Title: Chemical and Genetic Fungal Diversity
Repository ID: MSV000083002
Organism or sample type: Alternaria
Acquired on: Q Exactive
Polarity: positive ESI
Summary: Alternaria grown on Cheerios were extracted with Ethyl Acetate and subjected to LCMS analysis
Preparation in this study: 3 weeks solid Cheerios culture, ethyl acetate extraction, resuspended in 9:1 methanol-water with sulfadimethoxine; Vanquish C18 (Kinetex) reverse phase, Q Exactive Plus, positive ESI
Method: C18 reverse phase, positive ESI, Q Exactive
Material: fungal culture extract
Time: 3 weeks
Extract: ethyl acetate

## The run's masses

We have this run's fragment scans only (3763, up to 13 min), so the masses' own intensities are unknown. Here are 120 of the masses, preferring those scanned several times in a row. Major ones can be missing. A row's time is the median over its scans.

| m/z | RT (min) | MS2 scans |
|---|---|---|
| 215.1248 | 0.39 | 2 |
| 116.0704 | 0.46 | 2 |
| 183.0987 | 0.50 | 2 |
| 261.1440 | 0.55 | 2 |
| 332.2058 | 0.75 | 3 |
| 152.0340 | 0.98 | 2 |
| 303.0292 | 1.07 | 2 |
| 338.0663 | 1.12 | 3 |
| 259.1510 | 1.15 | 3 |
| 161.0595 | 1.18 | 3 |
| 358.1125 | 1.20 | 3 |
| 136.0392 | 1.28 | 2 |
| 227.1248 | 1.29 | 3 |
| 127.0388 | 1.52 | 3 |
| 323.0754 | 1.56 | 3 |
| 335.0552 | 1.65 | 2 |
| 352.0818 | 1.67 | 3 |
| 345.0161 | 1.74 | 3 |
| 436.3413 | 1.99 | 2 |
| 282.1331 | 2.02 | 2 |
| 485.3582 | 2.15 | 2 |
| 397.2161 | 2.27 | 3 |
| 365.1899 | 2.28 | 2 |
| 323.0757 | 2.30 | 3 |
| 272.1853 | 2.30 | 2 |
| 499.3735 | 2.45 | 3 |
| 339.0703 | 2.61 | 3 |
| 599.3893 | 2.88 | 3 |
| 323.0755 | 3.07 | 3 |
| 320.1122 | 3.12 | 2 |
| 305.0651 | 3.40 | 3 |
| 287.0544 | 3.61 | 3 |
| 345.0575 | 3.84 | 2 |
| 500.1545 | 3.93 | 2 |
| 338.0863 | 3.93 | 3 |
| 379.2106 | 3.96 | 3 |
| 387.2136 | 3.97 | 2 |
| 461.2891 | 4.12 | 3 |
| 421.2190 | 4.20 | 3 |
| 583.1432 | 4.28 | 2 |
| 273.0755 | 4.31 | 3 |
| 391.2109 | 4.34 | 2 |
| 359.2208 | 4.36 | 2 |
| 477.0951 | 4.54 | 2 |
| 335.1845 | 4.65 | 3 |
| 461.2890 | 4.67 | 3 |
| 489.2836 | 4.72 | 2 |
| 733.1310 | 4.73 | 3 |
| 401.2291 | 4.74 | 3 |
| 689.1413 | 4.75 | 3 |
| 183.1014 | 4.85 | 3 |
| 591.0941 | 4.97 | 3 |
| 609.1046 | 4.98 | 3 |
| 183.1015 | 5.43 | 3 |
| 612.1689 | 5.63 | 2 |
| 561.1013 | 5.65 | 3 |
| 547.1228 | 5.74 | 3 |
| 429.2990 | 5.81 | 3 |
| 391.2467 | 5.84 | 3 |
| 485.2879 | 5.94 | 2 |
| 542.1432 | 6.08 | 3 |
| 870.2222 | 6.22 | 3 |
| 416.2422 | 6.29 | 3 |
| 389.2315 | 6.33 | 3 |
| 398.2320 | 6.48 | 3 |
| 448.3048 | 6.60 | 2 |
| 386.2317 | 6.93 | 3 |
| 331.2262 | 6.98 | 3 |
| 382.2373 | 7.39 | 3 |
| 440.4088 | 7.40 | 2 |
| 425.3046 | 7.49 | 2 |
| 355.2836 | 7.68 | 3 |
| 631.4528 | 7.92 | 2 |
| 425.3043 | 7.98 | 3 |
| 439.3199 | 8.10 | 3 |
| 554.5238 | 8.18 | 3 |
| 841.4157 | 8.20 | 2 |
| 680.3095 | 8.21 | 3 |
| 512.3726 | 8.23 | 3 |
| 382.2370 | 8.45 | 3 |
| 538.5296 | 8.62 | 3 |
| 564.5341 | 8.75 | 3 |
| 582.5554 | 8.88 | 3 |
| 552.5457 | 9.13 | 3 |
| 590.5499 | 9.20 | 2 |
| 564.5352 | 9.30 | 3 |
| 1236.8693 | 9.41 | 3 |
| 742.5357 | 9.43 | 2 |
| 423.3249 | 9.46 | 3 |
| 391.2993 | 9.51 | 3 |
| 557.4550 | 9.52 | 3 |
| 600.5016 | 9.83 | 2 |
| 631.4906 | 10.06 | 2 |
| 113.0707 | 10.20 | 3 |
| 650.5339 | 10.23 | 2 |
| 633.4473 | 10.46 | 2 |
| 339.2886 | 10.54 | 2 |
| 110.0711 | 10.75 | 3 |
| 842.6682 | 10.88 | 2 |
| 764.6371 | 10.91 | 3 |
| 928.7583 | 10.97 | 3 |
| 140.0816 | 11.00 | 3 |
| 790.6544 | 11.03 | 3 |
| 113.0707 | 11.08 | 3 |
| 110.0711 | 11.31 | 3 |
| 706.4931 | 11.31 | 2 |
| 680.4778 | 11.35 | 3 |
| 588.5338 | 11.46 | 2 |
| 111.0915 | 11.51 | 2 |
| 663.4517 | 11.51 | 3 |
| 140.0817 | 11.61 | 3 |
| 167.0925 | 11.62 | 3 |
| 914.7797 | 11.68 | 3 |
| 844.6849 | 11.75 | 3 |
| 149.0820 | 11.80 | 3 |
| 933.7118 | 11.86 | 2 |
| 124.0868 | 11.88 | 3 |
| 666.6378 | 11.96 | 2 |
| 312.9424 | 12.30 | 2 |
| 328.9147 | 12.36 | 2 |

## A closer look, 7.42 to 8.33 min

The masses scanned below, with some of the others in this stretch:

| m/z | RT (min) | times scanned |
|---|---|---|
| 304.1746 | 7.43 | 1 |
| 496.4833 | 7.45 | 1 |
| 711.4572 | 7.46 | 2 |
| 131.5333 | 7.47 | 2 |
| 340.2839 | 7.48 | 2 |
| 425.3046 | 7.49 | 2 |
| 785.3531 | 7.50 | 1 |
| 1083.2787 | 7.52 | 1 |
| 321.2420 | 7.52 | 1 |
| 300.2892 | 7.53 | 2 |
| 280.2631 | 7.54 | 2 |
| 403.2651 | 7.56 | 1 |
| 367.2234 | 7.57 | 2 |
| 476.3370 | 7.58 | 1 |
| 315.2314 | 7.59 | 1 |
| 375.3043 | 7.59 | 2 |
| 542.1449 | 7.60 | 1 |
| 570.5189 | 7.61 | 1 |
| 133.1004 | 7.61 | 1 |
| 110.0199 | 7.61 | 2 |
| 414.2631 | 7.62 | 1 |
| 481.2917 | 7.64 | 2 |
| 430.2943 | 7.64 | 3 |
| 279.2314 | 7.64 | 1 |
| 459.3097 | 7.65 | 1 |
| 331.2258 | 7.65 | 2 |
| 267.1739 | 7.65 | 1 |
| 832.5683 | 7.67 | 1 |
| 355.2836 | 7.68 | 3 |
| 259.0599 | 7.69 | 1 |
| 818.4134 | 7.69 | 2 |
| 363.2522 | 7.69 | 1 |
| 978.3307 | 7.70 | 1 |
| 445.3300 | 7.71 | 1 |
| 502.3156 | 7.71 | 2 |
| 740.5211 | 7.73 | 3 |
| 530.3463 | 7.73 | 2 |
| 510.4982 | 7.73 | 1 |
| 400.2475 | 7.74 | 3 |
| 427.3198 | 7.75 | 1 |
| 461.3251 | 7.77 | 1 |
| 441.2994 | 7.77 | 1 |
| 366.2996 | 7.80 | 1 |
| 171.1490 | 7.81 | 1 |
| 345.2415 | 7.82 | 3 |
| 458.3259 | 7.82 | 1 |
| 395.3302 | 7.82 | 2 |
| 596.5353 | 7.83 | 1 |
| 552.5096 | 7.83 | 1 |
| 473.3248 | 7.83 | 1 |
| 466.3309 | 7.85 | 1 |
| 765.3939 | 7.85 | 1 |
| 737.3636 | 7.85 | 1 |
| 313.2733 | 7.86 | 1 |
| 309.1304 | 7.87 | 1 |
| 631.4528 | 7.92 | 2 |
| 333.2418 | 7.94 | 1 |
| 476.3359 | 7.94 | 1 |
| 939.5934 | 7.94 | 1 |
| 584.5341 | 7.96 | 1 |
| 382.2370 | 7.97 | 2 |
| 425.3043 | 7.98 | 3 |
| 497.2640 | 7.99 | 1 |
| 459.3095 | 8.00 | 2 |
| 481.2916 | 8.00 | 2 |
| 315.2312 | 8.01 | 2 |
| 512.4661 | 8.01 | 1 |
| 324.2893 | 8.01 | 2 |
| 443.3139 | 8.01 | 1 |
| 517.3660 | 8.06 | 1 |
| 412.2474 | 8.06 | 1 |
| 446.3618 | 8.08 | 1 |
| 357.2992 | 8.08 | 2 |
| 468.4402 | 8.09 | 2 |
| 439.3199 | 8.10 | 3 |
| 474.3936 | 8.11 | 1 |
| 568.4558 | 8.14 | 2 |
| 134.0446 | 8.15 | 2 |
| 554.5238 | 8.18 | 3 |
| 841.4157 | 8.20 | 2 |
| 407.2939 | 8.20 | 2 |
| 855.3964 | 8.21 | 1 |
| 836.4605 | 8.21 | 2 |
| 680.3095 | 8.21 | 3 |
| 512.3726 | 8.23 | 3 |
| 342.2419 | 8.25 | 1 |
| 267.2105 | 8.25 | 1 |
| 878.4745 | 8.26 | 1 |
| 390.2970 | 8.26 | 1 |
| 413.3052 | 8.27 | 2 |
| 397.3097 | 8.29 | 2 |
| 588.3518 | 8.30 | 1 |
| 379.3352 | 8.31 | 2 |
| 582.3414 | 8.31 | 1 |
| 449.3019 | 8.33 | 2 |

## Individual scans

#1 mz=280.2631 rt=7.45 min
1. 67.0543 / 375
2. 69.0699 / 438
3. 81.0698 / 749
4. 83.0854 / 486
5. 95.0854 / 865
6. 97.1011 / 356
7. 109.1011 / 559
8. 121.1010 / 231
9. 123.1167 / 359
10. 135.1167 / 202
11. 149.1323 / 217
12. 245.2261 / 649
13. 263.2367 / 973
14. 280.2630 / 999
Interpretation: The ion is C18H34NO+. (p = 1.00). Likely class: Fatty Acyls.
Fragment ions:
67.0543: C5H7+
69.0699: C5H9+
81.0698: C6H9+
83.0854: C6H11+
95.0854: C7H11+
97.1011: C7H13+
109.1011: C8H13+
121.1010: C9H13+
123.1167: C9H15+
135.1167: C10H15+
149.1323: C11H17+
245.2261: C18H29+ (H2O + NH3 lost)
263.2367: C18H31O+ (NH3 lost)
280.2630: precursor

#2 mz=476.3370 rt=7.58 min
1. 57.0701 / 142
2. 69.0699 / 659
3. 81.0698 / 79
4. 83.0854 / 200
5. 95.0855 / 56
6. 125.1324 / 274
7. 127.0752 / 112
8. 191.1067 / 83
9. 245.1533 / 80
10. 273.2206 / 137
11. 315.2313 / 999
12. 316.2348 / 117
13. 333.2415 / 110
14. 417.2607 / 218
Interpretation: Tentatively Chaxine B, CC(C)C(C)C=CC(C)C1CCC2C(=CC(=O)OC3(C)CCC(O)CC3=O)C(=O)CCC21C or a related isomer (C28H42O5, [M+NH4]+). (p = 0.51).
Structure candidates for C28H42O5 [M+NH4]+, most likely first:
Chaxine B, CC(C)C(C)C=CC(C)C1CCC2C(=CC(=O)OC3(C)CCC(O)CC3=O)C(=O)CCC21C, p=0.33
CC(C)C(C)C=CC(C)C1CCC2C(=CC(=O)OC3CCC(C)(O)C(=O)C3)C(=O)CCC21C, p=0.14
not listed, p=0.53
Fragment ions:
57.0701: C4H9+
69.0699: C5H9+
81.0698: C6H9+
83.0854: C6H11+
95.0855: C7H11+
125.1324: C9H17+
127.0752: C7H11O2+
191.1067: C12H15O2+
245.1533: C16H21O2+
273.2206: C19H29O+
315.2313: C21H31O2+
333.2415: C21H33O3+

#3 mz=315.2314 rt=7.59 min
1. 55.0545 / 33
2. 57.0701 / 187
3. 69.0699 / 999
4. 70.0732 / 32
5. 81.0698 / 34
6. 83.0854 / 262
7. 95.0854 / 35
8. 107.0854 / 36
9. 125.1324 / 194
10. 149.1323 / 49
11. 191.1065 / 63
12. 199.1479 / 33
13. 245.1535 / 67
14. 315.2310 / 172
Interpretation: The ion is C21H31O2+. (p = 1.00).
Fragment ions:
57.0701: C4H9+
69.0699: C5H9+
83.0854: C6H11+
125.1324: C9H17+
149.1323: C11H17+
191.1065: C12H15O2+
245.1535: C16H21O2+ (C5H10 lost)
315.2310: precursor

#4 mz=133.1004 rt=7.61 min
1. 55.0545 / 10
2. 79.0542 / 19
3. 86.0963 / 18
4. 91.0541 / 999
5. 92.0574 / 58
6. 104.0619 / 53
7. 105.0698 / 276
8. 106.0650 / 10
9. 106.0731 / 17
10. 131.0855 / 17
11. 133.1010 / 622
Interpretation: The ion is C10H13+. (p = 0.92).
Fragment ions:
91.0541: C7H7+ (C3H6 lost)
105.0698: C8H9+ (C2H4 lost)
133.1010: precursor

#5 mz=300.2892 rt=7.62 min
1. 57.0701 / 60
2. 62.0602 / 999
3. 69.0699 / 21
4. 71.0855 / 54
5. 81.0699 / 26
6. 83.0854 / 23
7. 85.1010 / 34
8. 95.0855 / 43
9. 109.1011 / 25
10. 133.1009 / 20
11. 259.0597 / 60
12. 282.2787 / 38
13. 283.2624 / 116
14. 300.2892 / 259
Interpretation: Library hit: Palmitoylethanolamide; C18H37NO2; [M+H]+; CCCCCCCCCCCCCCCC(=O)NCCO. Chain, branch and double-bond positions are not determined. Class: Organic acids and derivatives / Carboximidic acids and derivatives.
Fragment ions:
57.0701: C4H9+
62.0602: C2H8NO+
69.0699: C5H9+
71.0855: C5H11+
81.0699: C6H9+
83.0854: C6H11+
85.1010: C6H13+
95.0855: C7H11+
109.1011: C8H13+
282.2787: C18H36NO+ (H2O lost)
283.2624: C18H35O2+ (NH3 lost)
300.2892: precursor

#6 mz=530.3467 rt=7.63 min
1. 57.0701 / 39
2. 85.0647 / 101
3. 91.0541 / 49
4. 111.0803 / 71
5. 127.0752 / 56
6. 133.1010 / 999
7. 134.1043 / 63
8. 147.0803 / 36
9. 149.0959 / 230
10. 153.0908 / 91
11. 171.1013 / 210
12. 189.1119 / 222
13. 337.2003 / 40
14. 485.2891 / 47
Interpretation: The ion is C31H48NO6+. (p = 0.97). Likely class: Benzene and substituted derivatives.
Fragment ions:
85.0647: C5H9O+
91.0541: C7H7+
111.0803: C7H11O+
127.0752: C7H11O2+
133.1010: C10H13+
149.0959: C10H13O+
153.0908: C9H13O2+
171.1013: C9H15O3+
189.1119: C9H17O4+
485.2891: C29H41O6+ (C2H7N lost)

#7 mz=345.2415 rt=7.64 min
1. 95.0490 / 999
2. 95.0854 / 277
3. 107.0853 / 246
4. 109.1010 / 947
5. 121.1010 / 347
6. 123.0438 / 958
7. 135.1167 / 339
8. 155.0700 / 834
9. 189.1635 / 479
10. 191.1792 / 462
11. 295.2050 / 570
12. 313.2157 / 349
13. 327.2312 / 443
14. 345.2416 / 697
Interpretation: The ion is C22H33O3+. (p = 1.00). Likely class: Prenol lipids.
Fragment ions:
95.0490: C6H7O+
95.0854: C7H11+
107.0853: C8H11+
109.1010: C8H13+
121.1010: C9H13+
123.0438: C7H7O2+
135.1167: C10H15+
155.0700: C8H11O3+
189.1635: C14H21+
191.1792: C14H23+
295.2050: C21H27O+
313.2157: C21H29O2+ (CH4O lost)
327.2312: C22H31O2+ (H2O lost)
345.2416: precursor

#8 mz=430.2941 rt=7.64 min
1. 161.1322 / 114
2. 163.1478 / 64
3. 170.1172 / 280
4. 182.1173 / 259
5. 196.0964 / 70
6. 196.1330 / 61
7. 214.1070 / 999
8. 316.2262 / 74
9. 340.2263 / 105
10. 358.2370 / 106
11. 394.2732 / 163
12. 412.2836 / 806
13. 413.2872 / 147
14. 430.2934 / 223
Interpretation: Level 2: C26H39NO4 | [M+H]+ | CCC(C)c1c(O)c(C(=O)C2C3C(C)CC(C)CC3C=CC2C2(C)OC2C)c(O)n1C.
Fragment ions:
161.1322: C12H17+
163.1478: C12H19+
170.1172: C9H16NO2+ (piece *c1c(O)c(C(C)CC)n(C)c1O)
182.1173: C10H16NO2+
196.0964: C10H14NO3+ (piece *C(=O)c1c(O)c(C(C)CC)n(C)c1O)
196.1330: C11H18NO2+
214.1070: C10H16NO4+
316.2262: C20H30NO2+
340.2263: C22H30NO2+ (C4H10O2 lost)
358.2370: C22H32NO3+ (piece *C1C=CC2CC(C)CC(C)C2C1C(=O)c1c(O)c(C(C)CC)n(C)c1O)
394.2732: C26H36NO2+ (2 H2O lost)
412.2836: C26H38NO3+ (H2O lost)
430.2934: precursor

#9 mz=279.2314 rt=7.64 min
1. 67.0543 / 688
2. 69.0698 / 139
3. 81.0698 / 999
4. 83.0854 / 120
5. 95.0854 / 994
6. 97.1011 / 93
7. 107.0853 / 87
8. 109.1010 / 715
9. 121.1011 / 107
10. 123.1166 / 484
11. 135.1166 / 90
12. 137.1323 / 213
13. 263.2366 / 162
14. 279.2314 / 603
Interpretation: The ion is C18H31O2+. (p = 1.00). Likely class: Fatty Acyls.
Fragment ions:
67.0543: C5H7+
69.0698: C5H9+
81.0698: C6H9+
83.0854: C6H11+
95.0854: C7H11+
97.1011: C7H13+
107.0853: C8H11+
109.1010: C8H13+
121.1011: C9H13+
123.1166: C9H15+
135.1166: C10H15+
137.1323: C10H17+
279.2314: precursor

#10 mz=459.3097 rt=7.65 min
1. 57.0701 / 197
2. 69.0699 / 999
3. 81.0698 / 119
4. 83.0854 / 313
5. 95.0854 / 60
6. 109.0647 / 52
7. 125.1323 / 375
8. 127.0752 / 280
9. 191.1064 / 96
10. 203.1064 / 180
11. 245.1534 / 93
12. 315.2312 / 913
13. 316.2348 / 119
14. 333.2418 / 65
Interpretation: Comes out with scan 2, and together they fit one molecule, C28H42O5, as [M+NH4]+ there and [M+H]+ here. The ion is then C28H43O5+.
Fragment ions:
57.0701: C4H9+
69.0699: C5H9+
81.0698: C6H9+
83.0854: C6H11+
95.0854: C7H11+
109.0647: C7H9O+
125.1323: C9H17+
127.0752: C7H11O2+
191.1064: C12H15O2+
203.1064: C13H15O2+
245.1534: C16H21O2+
315.2312: C21H31O2+
333.2418: C21H33O3+

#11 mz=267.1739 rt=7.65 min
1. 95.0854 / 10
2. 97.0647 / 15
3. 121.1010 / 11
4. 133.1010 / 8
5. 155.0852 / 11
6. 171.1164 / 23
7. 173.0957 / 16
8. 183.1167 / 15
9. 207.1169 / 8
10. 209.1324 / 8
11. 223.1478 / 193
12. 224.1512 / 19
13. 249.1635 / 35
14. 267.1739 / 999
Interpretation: The ion is C19H23O+. (p = 0.99).
Fragment ions:
95.0854: C7H11+
97.0647: C6H9O+
121.1010: C9H13+
133.1010: C10H13+
155.0852: C12H11+
171.1164: C13H15+ (C6H8O lost)
173.0957: C12H13O+ (C7H10 lost)
183.1167: C14H15+ (C5H8O lost)
207.1169: C16H15+ (C3H8O lost)
209.1324: C16H17+ (C3H6O lost)
223.1478: C17H19+ (C2H4O lost)
249.1635: C19H21+ (H2O lost)
267.1739: precursor

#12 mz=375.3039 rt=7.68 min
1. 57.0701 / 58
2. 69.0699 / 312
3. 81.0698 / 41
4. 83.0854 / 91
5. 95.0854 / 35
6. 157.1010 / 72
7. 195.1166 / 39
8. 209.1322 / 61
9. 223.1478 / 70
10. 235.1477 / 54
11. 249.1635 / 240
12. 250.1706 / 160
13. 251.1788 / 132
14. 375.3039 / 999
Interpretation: The ion is C28H39+. (p = 1.00).
Fragment ions:
57.0701: C4H9+
69.0699: C5H9+
81.0698: C6H9+
83.0854: C6H11+
95.0854: C7H11+
157.1010: C12H13+
195.1166: C15H15+
209.1322: C16H17+
223.1478: C17H19+
235.1477: C18H19+
249.1635: C19H21+
250.1706: C19H22+•
251.1788: C19H23+
375.3039: precursor

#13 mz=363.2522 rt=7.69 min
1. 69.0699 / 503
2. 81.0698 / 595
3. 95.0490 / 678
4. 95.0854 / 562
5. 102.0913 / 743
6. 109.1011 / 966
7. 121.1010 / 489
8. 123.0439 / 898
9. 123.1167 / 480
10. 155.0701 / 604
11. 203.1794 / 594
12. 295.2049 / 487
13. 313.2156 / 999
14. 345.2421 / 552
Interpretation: Likely formula C22H34O4 ([M+H]+, ion C22H35O4+). (p = 0.93). Likely class: Prenol lipids.
Fragment ions:
69.0699: C5H9+
81.0698: C6H9+
95.0490: C6H7O+
95.0854: C7H11+
109.1011: C8H13+
121.1010: C9H13+
123.0439: C7H7O2+
123.1167: C9H15+
155.0701: C8H11O3+
203.1794: C15H23+
295.2049: C21H27O+
313.2156: C21H29O2+
345.2421: C22H33O3+ (H2O lost)

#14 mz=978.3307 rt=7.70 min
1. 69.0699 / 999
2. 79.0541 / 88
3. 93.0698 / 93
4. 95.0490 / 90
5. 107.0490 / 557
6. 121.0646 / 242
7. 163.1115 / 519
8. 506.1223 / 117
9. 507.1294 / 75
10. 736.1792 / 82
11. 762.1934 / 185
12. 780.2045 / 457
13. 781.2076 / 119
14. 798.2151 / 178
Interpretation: By mass alone: 163.1115 C11H15O+, 121.0646 C8H9O+, 107.0490 C7H7O+, 95.0490 C6H7O+, 93.0698 C7H9+, 79.0541 C6H7+, 69.0699 C5H9+.

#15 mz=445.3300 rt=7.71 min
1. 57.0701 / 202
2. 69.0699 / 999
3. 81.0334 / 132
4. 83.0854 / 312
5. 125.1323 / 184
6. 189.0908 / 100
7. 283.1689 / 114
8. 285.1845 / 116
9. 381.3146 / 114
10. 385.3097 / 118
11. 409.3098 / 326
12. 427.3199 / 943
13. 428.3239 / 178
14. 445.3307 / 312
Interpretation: The ion is C28H45O4+. (p = 1.00).
Fragment ions:
57.0701: C4H9+
69.0699: C5H9+
81.0334: C5H5O+
83.0854: C6H11+
125.1323: C9H17+
189.0908: C12H13O2+
285.1845: C19H25O2+
381.3146: C27H41O+ (CH2O2 + H2O lost)
385.3097: C26H41O2+ (C2H4O2 lost)
409.3098: C28H41O2+ (2 H2O lost)
427.3199: C28H43O3+ (H2O lost)
445.3307: precursor

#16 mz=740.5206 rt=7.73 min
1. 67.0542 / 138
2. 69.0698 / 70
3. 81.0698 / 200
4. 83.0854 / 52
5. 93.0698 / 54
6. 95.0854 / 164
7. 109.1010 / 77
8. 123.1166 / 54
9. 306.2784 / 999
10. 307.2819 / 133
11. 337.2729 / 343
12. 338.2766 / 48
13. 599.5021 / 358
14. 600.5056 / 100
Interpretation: PE 36:4, C41H74NO8P, [M+H]+; phosphatidylethanolamine by its class-specific fragments. Sum composition; the individual chains are not resolved.
Fragment ions:
67.0542: C5H7+
69.0698: C5H9+
81.0698: C6H9+
83.0854: C6H11+
93.0698: C7H9+
95.0854: C7H11+
109.1010: C8H13+
123.1166: C9H15+
306.2784: C20H36NO+
337.2729: C21H37O3+
599.5021: C39H67O4+

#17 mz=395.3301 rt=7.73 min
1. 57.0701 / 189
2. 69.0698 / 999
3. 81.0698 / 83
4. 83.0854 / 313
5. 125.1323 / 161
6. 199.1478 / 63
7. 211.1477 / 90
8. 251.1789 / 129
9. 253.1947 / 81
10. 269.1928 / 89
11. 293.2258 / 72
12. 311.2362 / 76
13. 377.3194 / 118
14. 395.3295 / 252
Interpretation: The ion is C28H43O+. (p = 1.00). Likely class: Steroids and steroid derivatives.
Fragment ions:
57.0701: C4H9+
69.0698: C5H9+
81.0698: C6H9+
83.0854: C6H11+
125.1323: C9H17+
199.1478: C15H19+
211.1477: C16H19+
251.1789: C19H23+
253.1947: C19H25+
293.2258: C22H29+
311.2362: C22H31O+ (C6H12 lost)
377.3194: C28H41+ (H2O lost)
395.3295: precursor

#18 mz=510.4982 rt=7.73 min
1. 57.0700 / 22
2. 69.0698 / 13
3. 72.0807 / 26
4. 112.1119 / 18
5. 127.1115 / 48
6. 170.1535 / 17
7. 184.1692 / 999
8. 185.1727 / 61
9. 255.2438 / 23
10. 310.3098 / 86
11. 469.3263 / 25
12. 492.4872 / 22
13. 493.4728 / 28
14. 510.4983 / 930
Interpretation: Likely formula C31H63N3O2 ([M+H]+, ion C31H64N3O2+). (p = 0.98). Likely class: Fatty Acyls.
Structure candidates for C31H63N3O2 [M+H]+, most likely first:
CCCCCCCCCCCCCCCC(=O)NCCCCNCCCNC(=O)CCCCCCC (in silico), p=0.20
not listed, p=0.80
Fragment ions:
127.1115: C8H15O+
184.1692: C11H22NO+
310.3098: C20H40NO+
510.4983: precursor

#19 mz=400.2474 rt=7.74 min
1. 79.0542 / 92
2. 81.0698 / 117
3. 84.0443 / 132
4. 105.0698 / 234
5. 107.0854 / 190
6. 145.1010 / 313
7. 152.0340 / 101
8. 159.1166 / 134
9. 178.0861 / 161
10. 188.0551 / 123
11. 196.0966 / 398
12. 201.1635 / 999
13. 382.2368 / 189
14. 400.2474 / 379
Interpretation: [M+H]+, C24H33NO4, CC=CC=CC1C=CC2CC(C)CCC2C1(C)C(O)=C1C(=O)C(C(C)O)N=C1O, Altersetin [level 2] The spectrum does not separate it from CC=CC=CC1C=CC2CC(C)CCC2C1(C)C(=O)c1c(O)[nH]c(C(C)O)c1O. Class: Pyrrolines.
Fragment ions:
79.0542: C6H7+
81.0698: C6H9+
84.0443: C4H6NO+
105.0698: C8H9+
107.0854: C8H11+
145.1010: C11H13+
152.0340: C7H6NO3+
159.1166: C12H15+
178.0861: C10H12NO2+
196.0966: C10H14NO3+
201.1635: C15H21+
382.2368: C24H32NO3+ (H2O lost)
400.2474: precursor

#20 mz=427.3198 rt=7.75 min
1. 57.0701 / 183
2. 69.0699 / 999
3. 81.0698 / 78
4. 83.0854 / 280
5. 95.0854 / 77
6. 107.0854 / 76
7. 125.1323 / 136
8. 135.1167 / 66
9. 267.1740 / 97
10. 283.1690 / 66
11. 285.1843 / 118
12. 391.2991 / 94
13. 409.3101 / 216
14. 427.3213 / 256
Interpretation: The ion is C28H43O3+. (p = 1.00). Likely class: Steroids and steroid derivatives.
Fragment ions:
57.0701: C4H9+
69.0699: C5H9+
81.0698: C6H9+
83.0854: C6H11+
95.0854: C7H11+
107.0854: C8H11+
125.1323: C9H17+
135.1167: C10H15+
267.1740: C19H23O+
283.1690: C19H23O2+
285.1843: C19H25O2+
391.2991: C28H39O+ (2 H2O lost)
409.3101: C28H41O2+ (H2O lost)
427.3213: precursor

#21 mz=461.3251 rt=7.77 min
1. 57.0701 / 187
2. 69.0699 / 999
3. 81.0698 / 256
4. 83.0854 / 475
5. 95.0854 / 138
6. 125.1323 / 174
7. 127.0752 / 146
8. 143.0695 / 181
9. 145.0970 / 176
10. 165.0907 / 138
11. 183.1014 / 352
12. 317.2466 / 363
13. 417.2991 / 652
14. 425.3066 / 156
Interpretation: The ion is C28H45O5+. (p = 0.98).
Fragment ions:
57.0701: C4H9+
69.0699: C5H9+
81.0698: C6H9+
83.0854: C6H11+
95.0854: C7H11+
125.1323: C9H17+
127.0752: C7H11O2+
143.0695: C7H11O3+
165.0907: C10H13O2+
183.1014: C10H15O3+
317.2466: C21H33O2+
417.2991: C26H41O4+ (C2H4O lost)

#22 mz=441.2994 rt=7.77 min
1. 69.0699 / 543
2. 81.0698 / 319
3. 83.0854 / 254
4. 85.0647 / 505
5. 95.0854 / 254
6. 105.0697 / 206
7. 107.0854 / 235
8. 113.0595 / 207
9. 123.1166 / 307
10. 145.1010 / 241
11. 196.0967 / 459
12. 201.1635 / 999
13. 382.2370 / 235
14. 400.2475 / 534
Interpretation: The ion is C28H41O4+. A better scan would help confirm this. (p = 0.98).
Fragment ions:
69.0699: C5H9+
81.0698: C6H9+
83.0854: C6H11+
85.0647: C5H9O+
95.0854: C7H11+
105.0697: C8H9+
107.0854: C8H11+
113.0595: C6H9O2+
123.1166: C9H15+
145.1010: C11H13+
201.1635: C15H21+

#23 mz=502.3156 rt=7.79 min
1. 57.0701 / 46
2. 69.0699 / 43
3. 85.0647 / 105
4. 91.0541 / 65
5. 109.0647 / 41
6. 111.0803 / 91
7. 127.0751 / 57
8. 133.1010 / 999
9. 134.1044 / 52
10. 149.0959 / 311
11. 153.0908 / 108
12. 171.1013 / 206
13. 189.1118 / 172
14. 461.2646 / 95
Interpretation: [M+NH4]+ of C29H40O6; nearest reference CCCc1ccc(C2OC(CCC)C3OC(c4ccc(CCC)cc4)OC(C(O)CO)C3O2)cc1, or a close isomer. (Benzenoids / Benzene and substituted derivatives).
Fragment ions:
85.0647: C5H9O+
91.0541: C7H7+
109.0647: C7H9O+
133.1010: C10H13+
149.0959: C10H13O+
153.0908: C9H13O2+
171.1013: C9H15O3+
189.1118: C9H17O4+

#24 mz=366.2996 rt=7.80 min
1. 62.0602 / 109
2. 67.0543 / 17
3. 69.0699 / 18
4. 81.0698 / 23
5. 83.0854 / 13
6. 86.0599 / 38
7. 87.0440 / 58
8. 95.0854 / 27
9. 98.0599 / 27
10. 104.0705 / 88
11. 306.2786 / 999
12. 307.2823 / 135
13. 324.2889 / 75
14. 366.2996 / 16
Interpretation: Likely formula C22H39NO3 ([M+H]+, ion C22H40NO3+). (p = 0.84). Likely class: Fatty Acyls.
Structure candidates for C22H39NO3 [M+H]+, most likely first:
CCCCCC=CCC=CCCCCCCCC(=O)NCCOC(C)=O (in silico), p=0.22
not listed, p=0.78
Fragment ions:
62.0602: C2H8NO+
87.0440: C4H7O2+
104.0705: C4H10NO2+
306.2786: C20H36NO+ (C2H4O2 lost)
324.2889: C20H38NO2+ (C2H2O lost)
366.2996: precursor

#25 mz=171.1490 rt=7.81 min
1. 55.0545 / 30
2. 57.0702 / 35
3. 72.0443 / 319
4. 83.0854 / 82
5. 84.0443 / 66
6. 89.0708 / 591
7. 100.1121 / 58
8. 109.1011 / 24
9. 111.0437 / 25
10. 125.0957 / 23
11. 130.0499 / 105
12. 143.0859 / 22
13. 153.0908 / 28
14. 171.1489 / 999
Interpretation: Likely formula C9H18N2O ([M+H]+, ion C9H19N2O+). (p = 0.94).
Structure candidates for C9H18N2O [M+H]+, most likely first:
3-Cyclohexyl-1,1-dimethylurea, CN(C)C(=O)NC1CCCCC1, p=0.14
not listed, p=0.86
Fragment ions:
55.0545: C4H7+
57.0702: C4H9+
72.0443: C3H6NO+ (C6H13N lost)
83.0854: C6H11+ (C3H8N2O lost)
84.0443: C4H6NO+ (C5H13N lost)
89.0708: C3H9N2O+ (C6H10 lost)
100.1121: C6H14N+ (C3H5NO lost)
109.1011: C8H13+ (CH6N2O lost)
171.1489: precursor

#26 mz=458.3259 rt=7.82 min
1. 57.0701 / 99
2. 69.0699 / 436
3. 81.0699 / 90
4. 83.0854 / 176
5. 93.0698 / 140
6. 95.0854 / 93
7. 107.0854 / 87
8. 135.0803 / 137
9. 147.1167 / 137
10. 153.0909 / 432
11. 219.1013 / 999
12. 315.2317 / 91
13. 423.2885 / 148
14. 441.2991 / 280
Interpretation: The ion is C28H44NO4+. (p = 0.99).
Fragment ions:
57.0701: C4H9+
69.0699: C5H9+
81.0699: C6H9+
83.0854: C6H11+
93.0698: C7H9+
95.0854: C7H11+
107.0854: C8H11+
135.0803: C9H11O+
147.1167: C11H15+
153.0909: C9H13O2+
219.1013: C13H15O3+
315.2317: C21H31O2+
423.2885: C28H39O3+ (H2O + NH3 lost)
441.2991: C28H41O4+ (NH3 lost)

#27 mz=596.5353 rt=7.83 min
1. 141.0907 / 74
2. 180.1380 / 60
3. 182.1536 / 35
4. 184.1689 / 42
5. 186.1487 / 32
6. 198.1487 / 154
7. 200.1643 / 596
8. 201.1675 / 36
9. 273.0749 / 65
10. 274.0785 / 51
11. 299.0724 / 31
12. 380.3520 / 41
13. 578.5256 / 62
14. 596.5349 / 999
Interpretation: Losses from the precursor: H2O to 578.5256. By mass alone: 141.0907 C8H13O2+. Formula candidates: C35H70N3O4+ 0.23.

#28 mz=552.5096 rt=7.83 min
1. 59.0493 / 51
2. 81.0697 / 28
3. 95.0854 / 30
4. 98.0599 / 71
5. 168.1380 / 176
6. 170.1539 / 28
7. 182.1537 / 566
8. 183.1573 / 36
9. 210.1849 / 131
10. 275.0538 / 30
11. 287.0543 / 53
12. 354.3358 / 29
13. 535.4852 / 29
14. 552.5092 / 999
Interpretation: Formula candidates: C33H66N3O3+ 0.73. If right, neutral C33H65N3O3, [M+H]+. Assuming C33H66N3O3+: assigned product ions: 354.3358 C22H44NO2+, 210.1849 C13H24NO+, 182.1537 C11H20NO+, 170.1539 C10H20NO+, 168.1380 C10H18NO+, 98.0599 C5H8NO+, 95.0854 C7H11+, 81.0697 C6H9+, 59.0493 C3H7O+.

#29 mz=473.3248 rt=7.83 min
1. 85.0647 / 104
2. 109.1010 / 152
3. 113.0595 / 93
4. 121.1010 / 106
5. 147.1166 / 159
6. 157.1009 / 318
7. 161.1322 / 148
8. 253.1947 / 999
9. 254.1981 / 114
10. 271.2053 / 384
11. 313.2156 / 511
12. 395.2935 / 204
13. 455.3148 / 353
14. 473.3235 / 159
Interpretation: The ion is C29H45O5+. (p = 1.00).
Fragment ions:
85.0647: C5H9O+
109.1010: C8H13+
113.0595: C6H9O2+
121.1010: C9H13+
147.1166: C11H15+
157.1009: C12H13+
161.1322: C12H17+
253.1947: C19H25+
271.2053: C19H27O+
313.2156: C21H29O2+
395.2935: C27H39O2+ (C2H6O3 lost)
455.3148: C29H43O4+ (H2O lost)
473.3235: precursor

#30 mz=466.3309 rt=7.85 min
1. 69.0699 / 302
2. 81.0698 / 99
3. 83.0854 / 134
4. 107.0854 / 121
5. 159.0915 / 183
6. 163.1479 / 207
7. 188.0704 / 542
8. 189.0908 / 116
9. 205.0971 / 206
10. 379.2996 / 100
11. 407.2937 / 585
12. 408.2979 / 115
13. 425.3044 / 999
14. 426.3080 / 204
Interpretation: Ion formula probably C30H44NO3+. This ion alone may not settle the call. (p = 0.87).
Fragment ions:
69.0699: C5H9+
81.0698: C6H9+
83.0854: C6H11+
107.0854: C8H11+
163.1479: C12H19+
188.0704: C11H10NO2+
189.0908: C12H13O2+
379.2996: C27H39O+ (C3H5NO2 lost)
407.2937: C28H39O2+ (C2H5NO lost)
425.3044: C28H41O3+ (C2H3N lost)

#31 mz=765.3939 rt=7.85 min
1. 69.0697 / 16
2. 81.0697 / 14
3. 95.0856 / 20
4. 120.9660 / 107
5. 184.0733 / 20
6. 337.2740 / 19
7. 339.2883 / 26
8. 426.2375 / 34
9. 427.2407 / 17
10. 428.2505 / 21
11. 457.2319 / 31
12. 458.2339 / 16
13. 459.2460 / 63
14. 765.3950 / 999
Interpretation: By mass alone: 95.0856 C7H11+, 81.0697 C6H9+, 69.0697 C5H9+.

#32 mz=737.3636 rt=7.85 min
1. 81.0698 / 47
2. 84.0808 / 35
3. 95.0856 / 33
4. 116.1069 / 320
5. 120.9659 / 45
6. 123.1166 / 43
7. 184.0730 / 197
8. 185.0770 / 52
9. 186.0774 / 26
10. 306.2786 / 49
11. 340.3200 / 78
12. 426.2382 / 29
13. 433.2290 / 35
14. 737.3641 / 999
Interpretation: By mass alone: 123.1166 C9H15+, 116.1069 C6H14NO+, 95.0856 C7H11+, 84.0808 C5H10N+, 81.0698 C6H9+. Formula candidates: C40H53N2O11+ 0.26.

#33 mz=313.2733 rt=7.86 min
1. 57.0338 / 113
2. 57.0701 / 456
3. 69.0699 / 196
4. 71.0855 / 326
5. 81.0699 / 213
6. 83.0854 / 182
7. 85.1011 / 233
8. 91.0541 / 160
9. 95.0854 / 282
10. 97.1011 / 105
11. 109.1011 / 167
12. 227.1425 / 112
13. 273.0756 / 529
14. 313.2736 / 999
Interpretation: The ion is C19H37O3+. (p = 1.00).
Fragment ions:
57.0338: C3H5O+
57.0701: C4H9+
69.0699: C5H9+
71.0855: C5H11+
81.0699: C6H9+
83.0854: C6H11+
85.1011: C6H13+
91.0541: C7H7+
95.0854: C7H11+
97.1011: C7H13+
109.1011: C8H13+
313.2736: precursor

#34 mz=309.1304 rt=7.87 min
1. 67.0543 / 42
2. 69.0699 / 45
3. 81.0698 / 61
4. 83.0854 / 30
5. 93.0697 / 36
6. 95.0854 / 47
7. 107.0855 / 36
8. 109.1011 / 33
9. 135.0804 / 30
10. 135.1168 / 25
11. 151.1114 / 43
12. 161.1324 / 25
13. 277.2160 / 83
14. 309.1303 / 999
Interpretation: Likely formula C14H22O6 ([M+Na]+, ion C14H22NaO6+). (p = 0.72).
Fragment ions:
67.0543: C5H7+
69.0699: C5H9+
81.0698: C6H9+
83.0854: C6H11+
93.0697: C7H9+
95.0854: C7H11+
107.0855: C8H11+
109.1011: C8H13+
135.0804: C9H11O+
135.1168: C10H15+
151.1114: C10H15O+
161.1324: C12H17+
309.1303: precursor

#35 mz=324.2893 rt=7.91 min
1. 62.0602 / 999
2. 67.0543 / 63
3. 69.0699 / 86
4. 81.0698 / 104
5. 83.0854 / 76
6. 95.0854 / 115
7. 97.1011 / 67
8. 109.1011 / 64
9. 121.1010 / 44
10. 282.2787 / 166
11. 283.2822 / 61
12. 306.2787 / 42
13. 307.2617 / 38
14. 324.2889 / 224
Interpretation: Tentatively the lipid NAE 18:2 (C20H37NO2, [M+H]+). (p = 0.59).
Fragment ions:
62.0602: C2H8NO+
67.0543: C5H7+
69.0699: C5H9+
81.0698: C6H9+
83.0854: C6H11+
95.0854: C7H11+
97.1011: C7H13+
109.1011: C8H13+
121.1010: C9H13+
282.2787: C18H36NO+ (C2H2O lost)
306.2787: C20H36NO+ (H2O lost)
324.2889: precursor

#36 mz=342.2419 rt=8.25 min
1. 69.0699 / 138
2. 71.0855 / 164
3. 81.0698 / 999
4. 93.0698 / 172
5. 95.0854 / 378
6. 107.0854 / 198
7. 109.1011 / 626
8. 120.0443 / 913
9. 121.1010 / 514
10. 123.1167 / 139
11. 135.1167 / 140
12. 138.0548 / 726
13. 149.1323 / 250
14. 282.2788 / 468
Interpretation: The ion is C22H32NO2+. (p = 1.00). Likely class: Prenol lipids.
Fragment ions:
69.0699: C5H9+
71.0855: C5H11+
81.0698: C6H9+
93.0698: C7H9+
95.0854: C7H11+
107.0854: C8H11+
109.1011: C8H13+
120.0443: C7H6NO+
121.1010: C9H13+
123.1167: C9H15+
135.1167: C10H15+
138.0548: C7H8NO2+
149.1323: C11H17+

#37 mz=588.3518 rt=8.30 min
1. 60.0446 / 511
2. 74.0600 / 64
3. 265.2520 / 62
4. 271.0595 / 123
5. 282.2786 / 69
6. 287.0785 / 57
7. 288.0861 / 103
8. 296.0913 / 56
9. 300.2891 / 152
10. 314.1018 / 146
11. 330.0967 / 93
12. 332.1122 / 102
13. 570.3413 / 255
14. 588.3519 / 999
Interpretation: Ion formula probably C33H50NO8+. (p = 0.63).
Fragment ions:
60.0446: C2H6NO+
74.0600: C3H8NO+
265.2520: C18H33O+
271.0595: C15H11O5+
282.2786: C18H36NO+
287.0785: C15H13NO5+•
288.0861: C15H14NO5+
296.0913: C17H14NO4+
300.2891: C18H38NO2+
314.1018: C17H16NO5+
330.0967: C17H16NO6+
332.1122: C17H18NO6+
570.3413: C33H48NO7+ (H2O lost)
588.3519: precursor

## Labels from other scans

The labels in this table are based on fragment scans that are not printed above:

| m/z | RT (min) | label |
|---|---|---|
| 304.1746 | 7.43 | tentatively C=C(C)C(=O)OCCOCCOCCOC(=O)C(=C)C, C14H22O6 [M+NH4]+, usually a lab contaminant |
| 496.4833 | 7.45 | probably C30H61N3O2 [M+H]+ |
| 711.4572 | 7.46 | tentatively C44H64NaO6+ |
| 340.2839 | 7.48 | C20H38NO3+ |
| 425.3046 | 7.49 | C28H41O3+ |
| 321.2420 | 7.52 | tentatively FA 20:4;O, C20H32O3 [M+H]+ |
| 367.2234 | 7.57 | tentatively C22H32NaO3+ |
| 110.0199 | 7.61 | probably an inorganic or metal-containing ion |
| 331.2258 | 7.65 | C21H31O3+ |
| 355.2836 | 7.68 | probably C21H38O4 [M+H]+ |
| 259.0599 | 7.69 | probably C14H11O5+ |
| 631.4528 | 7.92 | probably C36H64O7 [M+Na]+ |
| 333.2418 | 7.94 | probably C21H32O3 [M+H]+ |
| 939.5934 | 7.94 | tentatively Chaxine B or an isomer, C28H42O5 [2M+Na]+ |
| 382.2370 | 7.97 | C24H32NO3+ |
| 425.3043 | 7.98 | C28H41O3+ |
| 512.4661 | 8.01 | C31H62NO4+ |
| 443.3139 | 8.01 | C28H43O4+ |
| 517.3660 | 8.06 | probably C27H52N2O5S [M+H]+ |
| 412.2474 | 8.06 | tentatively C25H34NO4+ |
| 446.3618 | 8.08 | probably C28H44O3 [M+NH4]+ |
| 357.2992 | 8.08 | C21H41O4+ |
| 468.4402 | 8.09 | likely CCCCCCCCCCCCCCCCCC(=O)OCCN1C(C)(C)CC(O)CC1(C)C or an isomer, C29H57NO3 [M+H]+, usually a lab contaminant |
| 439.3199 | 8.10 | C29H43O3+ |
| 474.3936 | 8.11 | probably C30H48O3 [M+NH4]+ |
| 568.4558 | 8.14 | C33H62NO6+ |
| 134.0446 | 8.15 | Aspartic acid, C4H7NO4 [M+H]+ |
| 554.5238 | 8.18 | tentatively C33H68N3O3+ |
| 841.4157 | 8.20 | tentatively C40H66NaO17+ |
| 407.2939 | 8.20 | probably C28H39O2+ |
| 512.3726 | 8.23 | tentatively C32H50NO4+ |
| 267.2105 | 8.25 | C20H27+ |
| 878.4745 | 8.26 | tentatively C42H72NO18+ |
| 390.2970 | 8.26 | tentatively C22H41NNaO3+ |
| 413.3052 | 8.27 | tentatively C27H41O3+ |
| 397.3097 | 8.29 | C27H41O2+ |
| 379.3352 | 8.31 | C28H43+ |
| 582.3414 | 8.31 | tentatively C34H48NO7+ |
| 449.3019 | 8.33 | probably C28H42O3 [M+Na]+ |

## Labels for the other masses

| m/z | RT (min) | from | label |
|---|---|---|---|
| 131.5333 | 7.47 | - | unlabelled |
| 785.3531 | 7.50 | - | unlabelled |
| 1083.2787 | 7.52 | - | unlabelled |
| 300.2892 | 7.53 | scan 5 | putatively Palmitoylethanolamide or an isomer, C18H37NO2 [M+H]+ |
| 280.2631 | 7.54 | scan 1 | C18H34NO+ |
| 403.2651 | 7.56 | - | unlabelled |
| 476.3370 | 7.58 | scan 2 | tentatively Chaxine B or an isomer, C28H42O5 [M+NH4]+ |
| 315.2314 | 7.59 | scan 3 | C21H31O2+ |
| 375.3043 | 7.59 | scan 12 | C28H39+ |
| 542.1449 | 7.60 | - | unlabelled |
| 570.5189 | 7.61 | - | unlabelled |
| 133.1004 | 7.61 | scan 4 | C10H13+ |
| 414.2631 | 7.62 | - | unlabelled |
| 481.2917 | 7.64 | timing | probably [M+Na]+ of the molecule that gives 476.3370 (tentatively Chaxine B or an isomer) |
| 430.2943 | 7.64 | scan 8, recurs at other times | putatively CCC(C)c1c(O)c(C(=O)C2C3C(C)CC(C)CC3C=CC2C2(C)OC2C)c(O)n1C, C26H39NO4 [M+H]+ (perhaps background, or a peak's tail) |
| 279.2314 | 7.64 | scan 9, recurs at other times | C18H31O2+ (perhaps background, or a peak's tail) |
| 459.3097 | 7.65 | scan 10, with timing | probably [M+H]+ of the molecule that gives 476.3370 (tentatively Chaxine B or an isomer) |
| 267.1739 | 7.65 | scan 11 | C19H23O+ |
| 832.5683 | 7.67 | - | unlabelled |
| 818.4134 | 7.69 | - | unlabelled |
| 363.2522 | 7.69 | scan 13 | probably C22H34O4 [M+H]+ |
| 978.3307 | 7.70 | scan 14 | unlabelled |
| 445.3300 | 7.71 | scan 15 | C28H45O4+ |
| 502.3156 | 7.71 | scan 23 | tentatively CCCc1ccc(C2OC(C(O)CO)C3OC(c4ccc(CCC)cc4)OC(CCC)C3O2)cc1 or an isomer, C29H40O6 [M+NH4]+ |
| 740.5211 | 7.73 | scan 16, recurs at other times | PE 36:4, C41H74NO8P [M+H]+ (perhaps background, or a peak's tail) |
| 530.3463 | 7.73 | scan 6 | C31H48NO6+ |
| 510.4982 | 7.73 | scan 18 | probably C31H63N3O2 [M+H]+ |
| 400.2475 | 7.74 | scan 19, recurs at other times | putatively Altersetin or an isomer, C24H33NO4 [M+H]+ (perhaps background, or a peak's tail) |
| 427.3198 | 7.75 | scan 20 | C28H43O3+ |
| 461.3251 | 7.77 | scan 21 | C28H45O5+ |
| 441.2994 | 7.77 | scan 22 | probably C28H41O4+ |
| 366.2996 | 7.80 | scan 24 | probably C22H39NO3 [M+H]+ |
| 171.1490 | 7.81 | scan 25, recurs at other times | probably C9H18N2O [M+H]+ (perhaps background, or a peak's tail) |
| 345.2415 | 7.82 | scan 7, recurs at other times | C22H33O3+ (perhaps background, or a peak's tail) |
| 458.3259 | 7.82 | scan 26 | C28H44NO4+ |
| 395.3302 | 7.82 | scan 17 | C28H43O+ |
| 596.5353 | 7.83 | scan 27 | unlabelled |
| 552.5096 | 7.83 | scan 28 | unlabelled |
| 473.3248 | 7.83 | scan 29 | C29H45O5+ |
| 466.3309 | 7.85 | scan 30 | tentatively C30H44NO3+ |
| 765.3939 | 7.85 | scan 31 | unlabelled |
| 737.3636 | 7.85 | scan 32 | unlabelled |
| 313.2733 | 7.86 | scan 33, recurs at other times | C19H37O3+ (perhaps background, or a peak's tail) |
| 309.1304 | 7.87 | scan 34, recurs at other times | probably C14H22O6 [M+Na]+ (perhaps background, or a peak's tail) |
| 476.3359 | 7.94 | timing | probably [M+NH4]+ of the molecule that gives 939.5934 (tentatively Chaxine B or an isomer) |
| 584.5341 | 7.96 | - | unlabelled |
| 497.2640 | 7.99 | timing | probably [M+K]+ of the molecule that gives 939.5934 (tentatively Chaxine B or an isomer) |
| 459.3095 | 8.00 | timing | probably [M+H]+ of the molecule that gives 939.5934 (tentatively Chaxine B or an isomer) |
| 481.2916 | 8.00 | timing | probably [M+Na]+ of the molecule that gives 939.5934 (tentatively Chaxine B or an isomer) |
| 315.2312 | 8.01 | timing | probably [M+H-H2O]+ of the molecule that gives 333.2418 (C21H32O3) |
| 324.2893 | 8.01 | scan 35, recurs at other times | tentatively NAE 18:2, C20H37NO2 [M+H]+ (perhaps background, or a peak's tail) |
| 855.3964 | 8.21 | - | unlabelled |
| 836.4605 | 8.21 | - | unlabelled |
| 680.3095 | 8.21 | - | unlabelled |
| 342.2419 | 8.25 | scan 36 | C22H32NO2+ |
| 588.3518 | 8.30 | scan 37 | tentatively C33H50NO8+ |

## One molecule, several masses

- At 7.58 min, 3 masses probably come from one molecule, tentatively Chaxine B or an isomer (C28H42O5): 476.3370 [M+NH4]+, 459.3097 [M+H]+ and 481.2917 [M+Na]+.
- At 7.94 min, 2 masses probably come from one molecule, C21H32O3: 333.2418 [M+H]+ and 315.2312 [M+H-H2O]+.
- At 7.94 min, 5 masses probably come from one molecule, tentatively Chaxine B or an isomer (C28H42O5): 939.5934 [2M+Na]+, 459.3095 [M+H]+, 481.2916 [M+Na]+, 476.3359 [M+NH4]+ and 497.2640 [M+K]+.